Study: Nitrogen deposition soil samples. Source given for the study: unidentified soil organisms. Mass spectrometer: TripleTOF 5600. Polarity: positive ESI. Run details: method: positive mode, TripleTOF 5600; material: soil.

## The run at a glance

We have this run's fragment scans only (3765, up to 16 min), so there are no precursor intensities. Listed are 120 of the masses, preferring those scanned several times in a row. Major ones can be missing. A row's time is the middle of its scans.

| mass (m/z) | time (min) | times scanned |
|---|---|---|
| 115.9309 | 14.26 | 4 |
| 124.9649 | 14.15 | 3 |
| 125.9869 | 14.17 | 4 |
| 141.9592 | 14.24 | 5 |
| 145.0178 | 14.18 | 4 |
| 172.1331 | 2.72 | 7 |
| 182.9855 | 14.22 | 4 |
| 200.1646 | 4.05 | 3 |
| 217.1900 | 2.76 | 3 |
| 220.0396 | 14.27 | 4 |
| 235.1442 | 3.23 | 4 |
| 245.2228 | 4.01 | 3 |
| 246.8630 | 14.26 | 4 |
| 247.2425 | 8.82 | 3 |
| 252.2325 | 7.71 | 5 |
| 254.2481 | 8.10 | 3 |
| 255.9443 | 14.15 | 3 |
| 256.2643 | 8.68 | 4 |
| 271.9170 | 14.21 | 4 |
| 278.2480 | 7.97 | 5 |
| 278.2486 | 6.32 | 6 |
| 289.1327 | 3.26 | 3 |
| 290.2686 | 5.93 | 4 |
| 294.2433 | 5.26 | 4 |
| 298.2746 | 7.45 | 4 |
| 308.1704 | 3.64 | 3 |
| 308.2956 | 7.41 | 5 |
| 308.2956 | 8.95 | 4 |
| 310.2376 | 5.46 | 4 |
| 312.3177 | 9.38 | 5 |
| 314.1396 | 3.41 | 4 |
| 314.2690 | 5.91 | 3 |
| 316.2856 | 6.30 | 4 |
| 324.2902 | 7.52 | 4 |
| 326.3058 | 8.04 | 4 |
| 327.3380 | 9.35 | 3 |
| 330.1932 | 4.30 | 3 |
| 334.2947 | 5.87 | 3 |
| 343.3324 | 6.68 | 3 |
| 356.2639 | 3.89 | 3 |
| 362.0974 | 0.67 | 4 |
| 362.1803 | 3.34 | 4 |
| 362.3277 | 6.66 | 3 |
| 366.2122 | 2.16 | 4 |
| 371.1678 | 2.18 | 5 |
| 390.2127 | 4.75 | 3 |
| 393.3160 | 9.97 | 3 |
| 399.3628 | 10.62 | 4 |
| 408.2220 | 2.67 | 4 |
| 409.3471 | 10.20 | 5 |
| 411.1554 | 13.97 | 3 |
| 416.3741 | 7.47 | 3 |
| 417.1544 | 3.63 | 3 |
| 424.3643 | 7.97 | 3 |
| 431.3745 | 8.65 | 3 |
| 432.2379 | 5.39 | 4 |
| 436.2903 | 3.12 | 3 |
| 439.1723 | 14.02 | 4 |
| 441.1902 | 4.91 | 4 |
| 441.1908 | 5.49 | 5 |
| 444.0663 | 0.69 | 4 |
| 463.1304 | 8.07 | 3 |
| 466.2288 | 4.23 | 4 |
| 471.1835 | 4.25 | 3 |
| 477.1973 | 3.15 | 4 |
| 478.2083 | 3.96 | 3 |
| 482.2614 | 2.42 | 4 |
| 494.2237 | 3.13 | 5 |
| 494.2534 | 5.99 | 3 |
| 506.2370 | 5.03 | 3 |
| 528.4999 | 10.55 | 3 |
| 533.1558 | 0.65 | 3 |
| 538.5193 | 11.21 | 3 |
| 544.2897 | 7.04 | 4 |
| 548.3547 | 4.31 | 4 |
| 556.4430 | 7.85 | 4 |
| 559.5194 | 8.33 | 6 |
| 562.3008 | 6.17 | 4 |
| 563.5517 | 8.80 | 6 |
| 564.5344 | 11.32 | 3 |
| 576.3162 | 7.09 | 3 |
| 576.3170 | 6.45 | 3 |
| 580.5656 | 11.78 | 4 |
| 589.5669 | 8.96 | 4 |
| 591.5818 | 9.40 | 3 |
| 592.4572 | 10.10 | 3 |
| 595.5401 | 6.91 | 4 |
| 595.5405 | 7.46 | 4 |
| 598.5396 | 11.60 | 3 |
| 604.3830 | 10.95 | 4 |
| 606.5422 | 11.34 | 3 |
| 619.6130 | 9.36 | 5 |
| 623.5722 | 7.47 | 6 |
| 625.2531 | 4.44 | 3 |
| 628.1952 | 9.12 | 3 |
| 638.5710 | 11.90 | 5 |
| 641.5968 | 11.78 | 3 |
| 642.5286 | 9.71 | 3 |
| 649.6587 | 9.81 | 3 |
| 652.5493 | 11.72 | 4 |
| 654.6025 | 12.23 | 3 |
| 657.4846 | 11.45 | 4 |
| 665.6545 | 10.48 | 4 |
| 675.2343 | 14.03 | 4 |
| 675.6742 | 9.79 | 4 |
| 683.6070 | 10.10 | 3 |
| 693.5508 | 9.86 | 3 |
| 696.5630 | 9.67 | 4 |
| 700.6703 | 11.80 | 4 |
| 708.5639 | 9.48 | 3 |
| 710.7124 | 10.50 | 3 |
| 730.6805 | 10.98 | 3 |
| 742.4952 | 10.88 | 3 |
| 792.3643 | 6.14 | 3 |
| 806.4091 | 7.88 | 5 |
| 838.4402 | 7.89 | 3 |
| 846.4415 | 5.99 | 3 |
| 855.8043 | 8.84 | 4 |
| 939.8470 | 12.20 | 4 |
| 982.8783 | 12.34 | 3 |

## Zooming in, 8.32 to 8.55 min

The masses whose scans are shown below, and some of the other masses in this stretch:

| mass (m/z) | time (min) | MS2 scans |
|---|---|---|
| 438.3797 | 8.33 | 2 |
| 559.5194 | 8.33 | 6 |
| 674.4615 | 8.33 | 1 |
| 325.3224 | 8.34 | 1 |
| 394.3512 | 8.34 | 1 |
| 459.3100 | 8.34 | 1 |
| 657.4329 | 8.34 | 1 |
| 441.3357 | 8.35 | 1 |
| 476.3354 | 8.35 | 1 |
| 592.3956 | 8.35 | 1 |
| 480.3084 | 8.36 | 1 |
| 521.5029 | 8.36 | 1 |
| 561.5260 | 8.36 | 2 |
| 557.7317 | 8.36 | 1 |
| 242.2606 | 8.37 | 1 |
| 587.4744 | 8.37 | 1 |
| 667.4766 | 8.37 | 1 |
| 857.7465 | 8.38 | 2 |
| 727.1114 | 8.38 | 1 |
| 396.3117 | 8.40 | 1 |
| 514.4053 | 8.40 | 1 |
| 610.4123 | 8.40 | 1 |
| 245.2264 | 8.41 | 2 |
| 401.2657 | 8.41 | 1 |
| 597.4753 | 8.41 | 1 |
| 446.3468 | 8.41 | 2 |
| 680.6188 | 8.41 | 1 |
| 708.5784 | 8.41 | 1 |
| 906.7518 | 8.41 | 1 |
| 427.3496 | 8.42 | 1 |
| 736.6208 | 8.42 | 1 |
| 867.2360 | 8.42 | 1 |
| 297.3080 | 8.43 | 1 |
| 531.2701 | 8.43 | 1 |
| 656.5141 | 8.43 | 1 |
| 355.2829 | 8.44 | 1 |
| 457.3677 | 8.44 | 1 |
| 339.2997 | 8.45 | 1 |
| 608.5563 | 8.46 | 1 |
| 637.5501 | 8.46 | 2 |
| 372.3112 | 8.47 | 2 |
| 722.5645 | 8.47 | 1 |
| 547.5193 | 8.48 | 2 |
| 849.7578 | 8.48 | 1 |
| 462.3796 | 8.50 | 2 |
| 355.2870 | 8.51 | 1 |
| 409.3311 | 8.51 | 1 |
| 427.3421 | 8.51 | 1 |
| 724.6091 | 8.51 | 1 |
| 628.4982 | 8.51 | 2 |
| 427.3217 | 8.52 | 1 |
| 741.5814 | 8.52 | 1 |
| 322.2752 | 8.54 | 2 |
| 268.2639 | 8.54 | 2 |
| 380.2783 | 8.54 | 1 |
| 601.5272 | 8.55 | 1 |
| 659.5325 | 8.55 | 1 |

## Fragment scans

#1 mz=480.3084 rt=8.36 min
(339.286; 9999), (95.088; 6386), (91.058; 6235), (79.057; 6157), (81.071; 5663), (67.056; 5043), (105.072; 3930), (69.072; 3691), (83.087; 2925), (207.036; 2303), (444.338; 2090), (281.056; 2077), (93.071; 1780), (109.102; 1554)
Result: Lipid: LPE 18:1 (C23H46NO7P, [M+H]+). Double-bond position and branching are not determined.
Fragment ions: 67.056: C5H7+ | 81.071: C6H9+ | 83.087: C6H11+ | 93.071: C7H9+ | 109.102: C8H13+

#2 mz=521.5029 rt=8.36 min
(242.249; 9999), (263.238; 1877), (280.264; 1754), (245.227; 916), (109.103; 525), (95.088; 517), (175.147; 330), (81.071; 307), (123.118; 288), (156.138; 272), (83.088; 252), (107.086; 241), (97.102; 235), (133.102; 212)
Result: Ranked ion formulas (unconfirmed): C33H65N2O2+, score 0.34.

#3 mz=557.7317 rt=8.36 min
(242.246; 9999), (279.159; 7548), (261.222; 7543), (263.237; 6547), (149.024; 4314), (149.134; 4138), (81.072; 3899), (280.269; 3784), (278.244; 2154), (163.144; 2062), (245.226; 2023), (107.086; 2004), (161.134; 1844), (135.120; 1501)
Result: Fragments with one fitting formula: 149.134 C11H17+.

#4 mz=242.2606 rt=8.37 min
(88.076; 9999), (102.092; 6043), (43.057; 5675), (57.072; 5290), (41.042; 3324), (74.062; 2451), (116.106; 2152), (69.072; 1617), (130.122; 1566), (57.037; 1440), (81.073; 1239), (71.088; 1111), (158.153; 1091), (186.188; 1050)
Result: Unknown.

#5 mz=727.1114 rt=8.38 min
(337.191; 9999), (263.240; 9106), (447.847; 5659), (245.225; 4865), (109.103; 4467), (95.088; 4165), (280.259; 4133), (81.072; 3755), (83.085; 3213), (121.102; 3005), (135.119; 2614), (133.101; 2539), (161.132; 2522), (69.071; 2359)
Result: Fragments with one fitting formula: 121.102 C9H13+, 109.103 C8H13+, 83.085 C6H11+, 81.072 C6H9+, 69.071 C5H9+.

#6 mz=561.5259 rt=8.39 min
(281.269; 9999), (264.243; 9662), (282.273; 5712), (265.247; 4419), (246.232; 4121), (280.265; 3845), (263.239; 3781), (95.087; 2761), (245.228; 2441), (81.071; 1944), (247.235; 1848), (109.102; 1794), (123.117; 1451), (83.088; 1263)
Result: Ion formula probably C36H67N2O2+. What was isolated is the M+2 isotope of that ion.

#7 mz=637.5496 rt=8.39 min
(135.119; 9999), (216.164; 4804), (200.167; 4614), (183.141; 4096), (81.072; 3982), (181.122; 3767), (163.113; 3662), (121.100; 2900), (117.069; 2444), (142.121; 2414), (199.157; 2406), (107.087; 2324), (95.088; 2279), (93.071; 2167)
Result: Ion formula probably C38H73N2O5+. A better scan would help confirm this.

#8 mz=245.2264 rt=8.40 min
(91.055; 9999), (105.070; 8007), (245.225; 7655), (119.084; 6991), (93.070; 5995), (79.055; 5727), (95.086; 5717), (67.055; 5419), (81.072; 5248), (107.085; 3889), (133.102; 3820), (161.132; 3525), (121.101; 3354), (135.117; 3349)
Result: Composition C18H29+; not identified further.
Fragment ions: 67.055: C5H7+ | 79.055: C6H7+ | 91.055: C7H7+ | 93.070: C7H9+ | 95.086: C7H11+ | 105.070: C8H9+ | 107.085: C8H11+ | 121.101: C9H13+ | 133.102: C10H13+ | 135.117: C10H15+ | 161.132: C12H17+ (C6H12 lost) | 245.225: C18H29+ precursor

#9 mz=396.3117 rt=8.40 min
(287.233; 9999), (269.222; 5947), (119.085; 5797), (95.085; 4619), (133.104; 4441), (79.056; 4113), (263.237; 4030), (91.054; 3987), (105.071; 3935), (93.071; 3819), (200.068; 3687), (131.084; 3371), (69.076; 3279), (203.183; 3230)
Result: Composition C23H42NO4+; not identified further.

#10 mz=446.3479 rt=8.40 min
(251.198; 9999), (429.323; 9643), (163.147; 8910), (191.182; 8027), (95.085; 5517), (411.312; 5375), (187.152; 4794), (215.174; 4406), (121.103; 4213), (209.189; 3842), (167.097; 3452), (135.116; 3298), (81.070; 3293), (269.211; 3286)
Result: Mass differences fit NH3 to 429.323, H2O + NH3 to 411.312. Fragments with one fitting formula: 121.103 C9H13+.

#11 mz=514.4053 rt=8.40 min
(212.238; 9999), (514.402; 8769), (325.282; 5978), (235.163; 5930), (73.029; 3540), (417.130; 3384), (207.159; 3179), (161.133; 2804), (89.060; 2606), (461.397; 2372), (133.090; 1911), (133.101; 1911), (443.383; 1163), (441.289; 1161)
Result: Fragments with one fitting formula: 89.060 C4H9O2+, 73.029 C3H5O2+. Commonly read as 89.060 (polyethylene glycol unit), though other structures fit.

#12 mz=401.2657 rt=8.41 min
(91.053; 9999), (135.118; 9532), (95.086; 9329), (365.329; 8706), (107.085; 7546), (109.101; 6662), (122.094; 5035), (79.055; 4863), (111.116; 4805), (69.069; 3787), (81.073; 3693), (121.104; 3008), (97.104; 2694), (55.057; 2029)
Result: Ranked ion formulas (unconfirmed): C20H37N2O6+, score 0.25. Fragments with one fitting formula: 135.118 C10H15+, 111.116 C8H15+, 95.086 C7H11+, 79.055 C6H7+, 69.069 C5H9+.

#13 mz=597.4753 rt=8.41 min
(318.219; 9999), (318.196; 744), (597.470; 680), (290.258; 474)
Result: Composition C36H66KN2O2+; not identified further. Another ion of the same compound would help confirm this.
Fragment ions: 318.219: C18H33KNO+ | 597.470: C36H66KN2O2+ precursor

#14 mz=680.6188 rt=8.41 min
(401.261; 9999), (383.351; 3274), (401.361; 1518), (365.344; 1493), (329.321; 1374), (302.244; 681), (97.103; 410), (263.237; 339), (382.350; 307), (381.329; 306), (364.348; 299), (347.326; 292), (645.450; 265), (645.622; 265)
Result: Ion formula probably C42H82NO5+. Much of the strong signal is not assigned to this ion.

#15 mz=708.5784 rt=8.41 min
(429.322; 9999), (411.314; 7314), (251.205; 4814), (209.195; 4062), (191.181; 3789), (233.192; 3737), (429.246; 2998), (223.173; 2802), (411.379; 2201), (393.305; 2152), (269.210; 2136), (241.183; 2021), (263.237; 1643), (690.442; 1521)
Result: Ion formula probably C42H78NO7+.
Fragment ions: 191.181: C14H23+ | 233.192: C16H25O+ | 263.237: C18H31O+ | 269.210: C16H29O3+ | 411.314: C24H43O5+ | 429.322: C24H45O6+

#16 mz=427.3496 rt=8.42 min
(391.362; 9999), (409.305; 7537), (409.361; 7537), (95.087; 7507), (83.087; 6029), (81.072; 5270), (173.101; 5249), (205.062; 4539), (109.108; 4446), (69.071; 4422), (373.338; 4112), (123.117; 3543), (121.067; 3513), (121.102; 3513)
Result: Fragments with one fitting formula: 123.117 C9H15+, 121.102 C9H13+, 95.087 C7H11+, 83.087 C6H11+, 69.071 C5H9+.

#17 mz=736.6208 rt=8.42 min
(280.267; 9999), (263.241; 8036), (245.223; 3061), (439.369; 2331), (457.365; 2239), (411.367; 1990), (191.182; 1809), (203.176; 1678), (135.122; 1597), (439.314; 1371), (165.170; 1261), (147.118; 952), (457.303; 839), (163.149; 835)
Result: Fragments with one fitting formula: 163.149 C12H19+, 147.118 C11H15+.

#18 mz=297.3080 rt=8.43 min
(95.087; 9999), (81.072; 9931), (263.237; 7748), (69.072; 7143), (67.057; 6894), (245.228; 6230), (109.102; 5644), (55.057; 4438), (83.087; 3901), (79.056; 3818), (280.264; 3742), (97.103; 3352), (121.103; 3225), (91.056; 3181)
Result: Fragments with one fitting formula: 97.103 C7H13+, 95.087 C7H11+, 83.087 C6H11+.

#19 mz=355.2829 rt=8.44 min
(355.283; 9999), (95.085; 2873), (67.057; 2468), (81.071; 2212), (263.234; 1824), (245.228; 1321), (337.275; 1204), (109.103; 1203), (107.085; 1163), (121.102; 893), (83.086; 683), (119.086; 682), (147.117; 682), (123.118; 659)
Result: C21H39O4+; most likely C21H38O4 as [M+H]+. No structure assigned.
Fragment ions: 81.071: C6H9+ | 83.086: C6H11+ | 95.085: C7H11+ | 107.085: C8H11+ | 119.086: C9H11+ | 121.102: C9H13+ | 123.118: C9H15+ | 147.117: C11H15+ | 245.228: C18H29+ | 337.275: C21H37O3+ (H2O lost) | 355.283: C21H39O4+ precursor

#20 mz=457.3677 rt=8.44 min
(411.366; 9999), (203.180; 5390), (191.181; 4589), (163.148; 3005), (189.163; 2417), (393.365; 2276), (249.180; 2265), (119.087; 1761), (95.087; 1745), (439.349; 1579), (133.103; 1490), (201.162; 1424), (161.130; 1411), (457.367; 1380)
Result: Composition C30H49O3+; not identified further. Class: Prenol lipids.
Fragment ions: 95.087: C7H11+ | 119.087: C9H11+ | 163.148: C12H19+ | 189.163: C14H21+ | 191.181: C14H23+ | 201.162: C15H21+ | 203.180: C15H23+ | 411.366: C29H47O+ (CH2O2 lost) | 457.367: C30H49O3+ precursor

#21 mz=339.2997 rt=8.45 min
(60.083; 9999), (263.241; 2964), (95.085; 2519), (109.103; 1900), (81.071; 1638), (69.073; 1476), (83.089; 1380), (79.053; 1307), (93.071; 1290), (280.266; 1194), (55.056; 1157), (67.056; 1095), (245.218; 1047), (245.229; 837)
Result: Ion formula probably C20H39N2O2+. Another ion of the same compound would help confirm this. Much of the strong signal is not assigned to this ion.

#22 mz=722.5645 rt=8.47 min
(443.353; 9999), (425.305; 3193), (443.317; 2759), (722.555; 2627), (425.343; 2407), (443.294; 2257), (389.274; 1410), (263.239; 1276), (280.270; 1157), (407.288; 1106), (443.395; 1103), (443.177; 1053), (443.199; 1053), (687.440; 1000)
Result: Ion formula probably C44H77NNaO5+. Another ion of the same compound would help confirm this.
Fragment ions: 263.239: C18H31O+

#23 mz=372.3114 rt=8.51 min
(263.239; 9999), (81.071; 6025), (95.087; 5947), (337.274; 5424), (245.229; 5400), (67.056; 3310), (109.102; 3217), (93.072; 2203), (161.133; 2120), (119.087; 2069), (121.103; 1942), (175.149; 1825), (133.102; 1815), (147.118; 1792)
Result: Comes out with scan 19, and together they fit one molecule, C21H38O4, as [M+H]+ there and [M+NH4]+ here. Tentatively the lipid MG 18:2 (C21H38O4, [M+NH4]+).
Fragment ions: 67.056: C5H7+ | 81.071: C6H9+ | 93.072: C7H9+ | 95.087: C7H11+ | 109.102: C8H13+ | 119.087: C9H11+ | 121.103: C9H13+ | 133.102: C10H13+ | 147.118: C11H15+ | 161.133: C12H17+ | 175.149: C13H19+ | 245.229: C18H29+ | 263.239: C18H31O+ | 337.274: C21H37O3+ (H2O + NH3 lost)

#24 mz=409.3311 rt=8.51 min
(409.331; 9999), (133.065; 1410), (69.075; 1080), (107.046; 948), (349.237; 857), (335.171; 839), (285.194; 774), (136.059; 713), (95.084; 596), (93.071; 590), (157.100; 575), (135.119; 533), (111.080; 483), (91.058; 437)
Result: Fragments with one fitting formula: 135.119 C10H15+, 93.071 C7H9+.

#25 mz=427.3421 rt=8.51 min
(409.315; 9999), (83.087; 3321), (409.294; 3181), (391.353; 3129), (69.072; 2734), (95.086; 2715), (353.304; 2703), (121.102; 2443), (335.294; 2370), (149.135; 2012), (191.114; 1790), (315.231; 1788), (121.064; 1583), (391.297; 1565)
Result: Fragments with one fitting formula: 121.102 C9H13+, 95.086 C7H11+, 69.072 C5H9+.

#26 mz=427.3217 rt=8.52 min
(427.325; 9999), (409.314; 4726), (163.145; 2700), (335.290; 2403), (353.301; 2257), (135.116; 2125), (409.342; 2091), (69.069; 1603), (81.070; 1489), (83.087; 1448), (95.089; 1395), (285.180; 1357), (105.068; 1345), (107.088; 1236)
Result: Ion formula probably C28H43O3+. A better scan would help confirm this.

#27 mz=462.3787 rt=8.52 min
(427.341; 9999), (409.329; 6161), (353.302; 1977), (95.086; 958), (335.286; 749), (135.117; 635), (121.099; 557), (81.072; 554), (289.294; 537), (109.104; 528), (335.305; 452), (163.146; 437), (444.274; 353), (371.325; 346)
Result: Composition C25H52NO6+; not identified further. Another ion of the same compound would help confirm this.
Fragment ions: 95.086: C7H11+ | 135.117: C10H15+ | 409.329: C25H45O4+ (2 H2O + NH3 lost) | 427.341: C25H47O5+ (H2O + NH3 lost)

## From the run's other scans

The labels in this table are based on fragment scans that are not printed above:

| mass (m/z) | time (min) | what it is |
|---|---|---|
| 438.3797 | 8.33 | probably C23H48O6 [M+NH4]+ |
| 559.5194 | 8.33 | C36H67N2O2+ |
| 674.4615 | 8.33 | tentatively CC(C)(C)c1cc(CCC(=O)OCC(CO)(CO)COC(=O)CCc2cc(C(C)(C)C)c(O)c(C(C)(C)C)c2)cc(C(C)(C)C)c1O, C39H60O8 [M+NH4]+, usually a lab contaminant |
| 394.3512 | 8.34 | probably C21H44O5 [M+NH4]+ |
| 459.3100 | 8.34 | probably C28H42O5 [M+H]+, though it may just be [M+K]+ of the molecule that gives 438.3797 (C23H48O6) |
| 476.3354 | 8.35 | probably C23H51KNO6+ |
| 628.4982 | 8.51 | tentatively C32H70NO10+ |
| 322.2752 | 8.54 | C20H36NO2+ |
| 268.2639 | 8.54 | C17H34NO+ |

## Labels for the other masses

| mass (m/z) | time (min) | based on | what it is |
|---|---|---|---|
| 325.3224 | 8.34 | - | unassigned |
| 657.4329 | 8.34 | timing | probably [M+H]+ of the molecule that gives 674.4615 (C39H60O8), usually a lab contaminant |
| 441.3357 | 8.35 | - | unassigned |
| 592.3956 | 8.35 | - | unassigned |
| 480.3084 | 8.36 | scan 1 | LPE 18:1, C23H46NO7P [M+H]+ |
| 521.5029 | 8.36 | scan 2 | unassigned |
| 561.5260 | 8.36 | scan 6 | perhaps an isotope peak of C36H67N2O2+ |
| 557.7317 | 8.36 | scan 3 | unassigned |
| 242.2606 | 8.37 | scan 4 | unassigned |
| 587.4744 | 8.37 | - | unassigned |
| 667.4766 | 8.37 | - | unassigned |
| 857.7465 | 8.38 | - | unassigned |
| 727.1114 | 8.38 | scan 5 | unassigned |
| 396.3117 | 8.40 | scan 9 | probably C23H42NO4+ |
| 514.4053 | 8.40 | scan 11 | unassigned |
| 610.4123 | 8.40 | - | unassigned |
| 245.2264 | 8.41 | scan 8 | C18H29+ |
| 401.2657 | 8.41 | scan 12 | unassigned |
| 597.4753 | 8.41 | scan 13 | probably C36H66KN2O2+ |
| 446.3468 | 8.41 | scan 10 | unassigned |
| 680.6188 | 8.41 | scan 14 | tentatively C42H82NO5+ (the spectrum may be mixed) |
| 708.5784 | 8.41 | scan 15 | tentatively C42H78NO7+ |
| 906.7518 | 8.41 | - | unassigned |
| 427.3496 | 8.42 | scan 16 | unassigned |
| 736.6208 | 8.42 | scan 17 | unassigned |
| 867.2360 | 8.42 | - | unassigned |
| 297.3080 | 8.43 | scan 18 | unassigned |
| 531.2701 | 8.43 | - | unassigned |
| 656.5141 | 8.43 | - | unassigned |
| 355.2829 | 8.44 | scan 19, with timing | probably [M+H]+ of the molecule that gives 372.3112 (tentatively MG 18:2) |
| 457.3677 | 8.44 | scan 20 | C30H49O3+ |
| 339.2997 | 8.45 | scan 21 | tentatively C20H39N2O2+ (the spectrum may be mixed) |
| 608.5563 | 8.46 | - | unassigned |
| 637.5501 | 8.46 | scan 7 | tentatively C38H73N2O5+ |
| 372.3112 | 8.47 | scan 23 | tentatively MG 18:2, C21H38O4 [M+NH4]+ |
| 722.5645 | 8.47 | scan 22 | tentatively C44H77NNaO5+ |
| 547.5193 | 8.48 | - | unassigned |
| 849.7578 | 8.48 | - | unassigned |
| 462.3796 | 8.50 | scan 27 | probably C25H52NO6+ |
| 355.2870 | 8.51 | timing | probably [M+H]+ of the molecule that gives 372.3112 (tentatively MG 18:2) |
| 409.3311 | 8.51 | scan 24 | unassigned |
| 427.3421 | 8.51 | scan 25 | unassigned |
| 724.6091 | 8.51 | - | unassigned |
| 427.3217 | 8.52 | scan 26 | tentatively C28H43O3+ |
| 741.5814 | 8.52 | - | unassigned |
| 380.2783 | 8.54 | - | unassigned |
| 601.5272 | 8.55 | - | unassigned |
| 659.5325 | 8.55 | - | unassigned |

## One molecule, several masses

- At 8.33 min, 2 masses probably come from one molecule, tentatively CC(C)(C)c1cc(CCC(=O)OCC(CO)(CO)COC(=O)CCc2cc(C(C)(C)C)c(O)c(C(C)(C)C)c2)cc(C(C)(C)C)c1O (C39H60O8), usually a lab contaminant: 674.4615 [M+NH4]+ and 657.4329 [M+H]+.
- At 8.47 min, 3 masses probably come from one molecule, tentatively MG 18:2 (C21H38O4): 372.3112 [M+NH4]+, 355.2829 [M+H]+ and 355.2870 [M+H]+.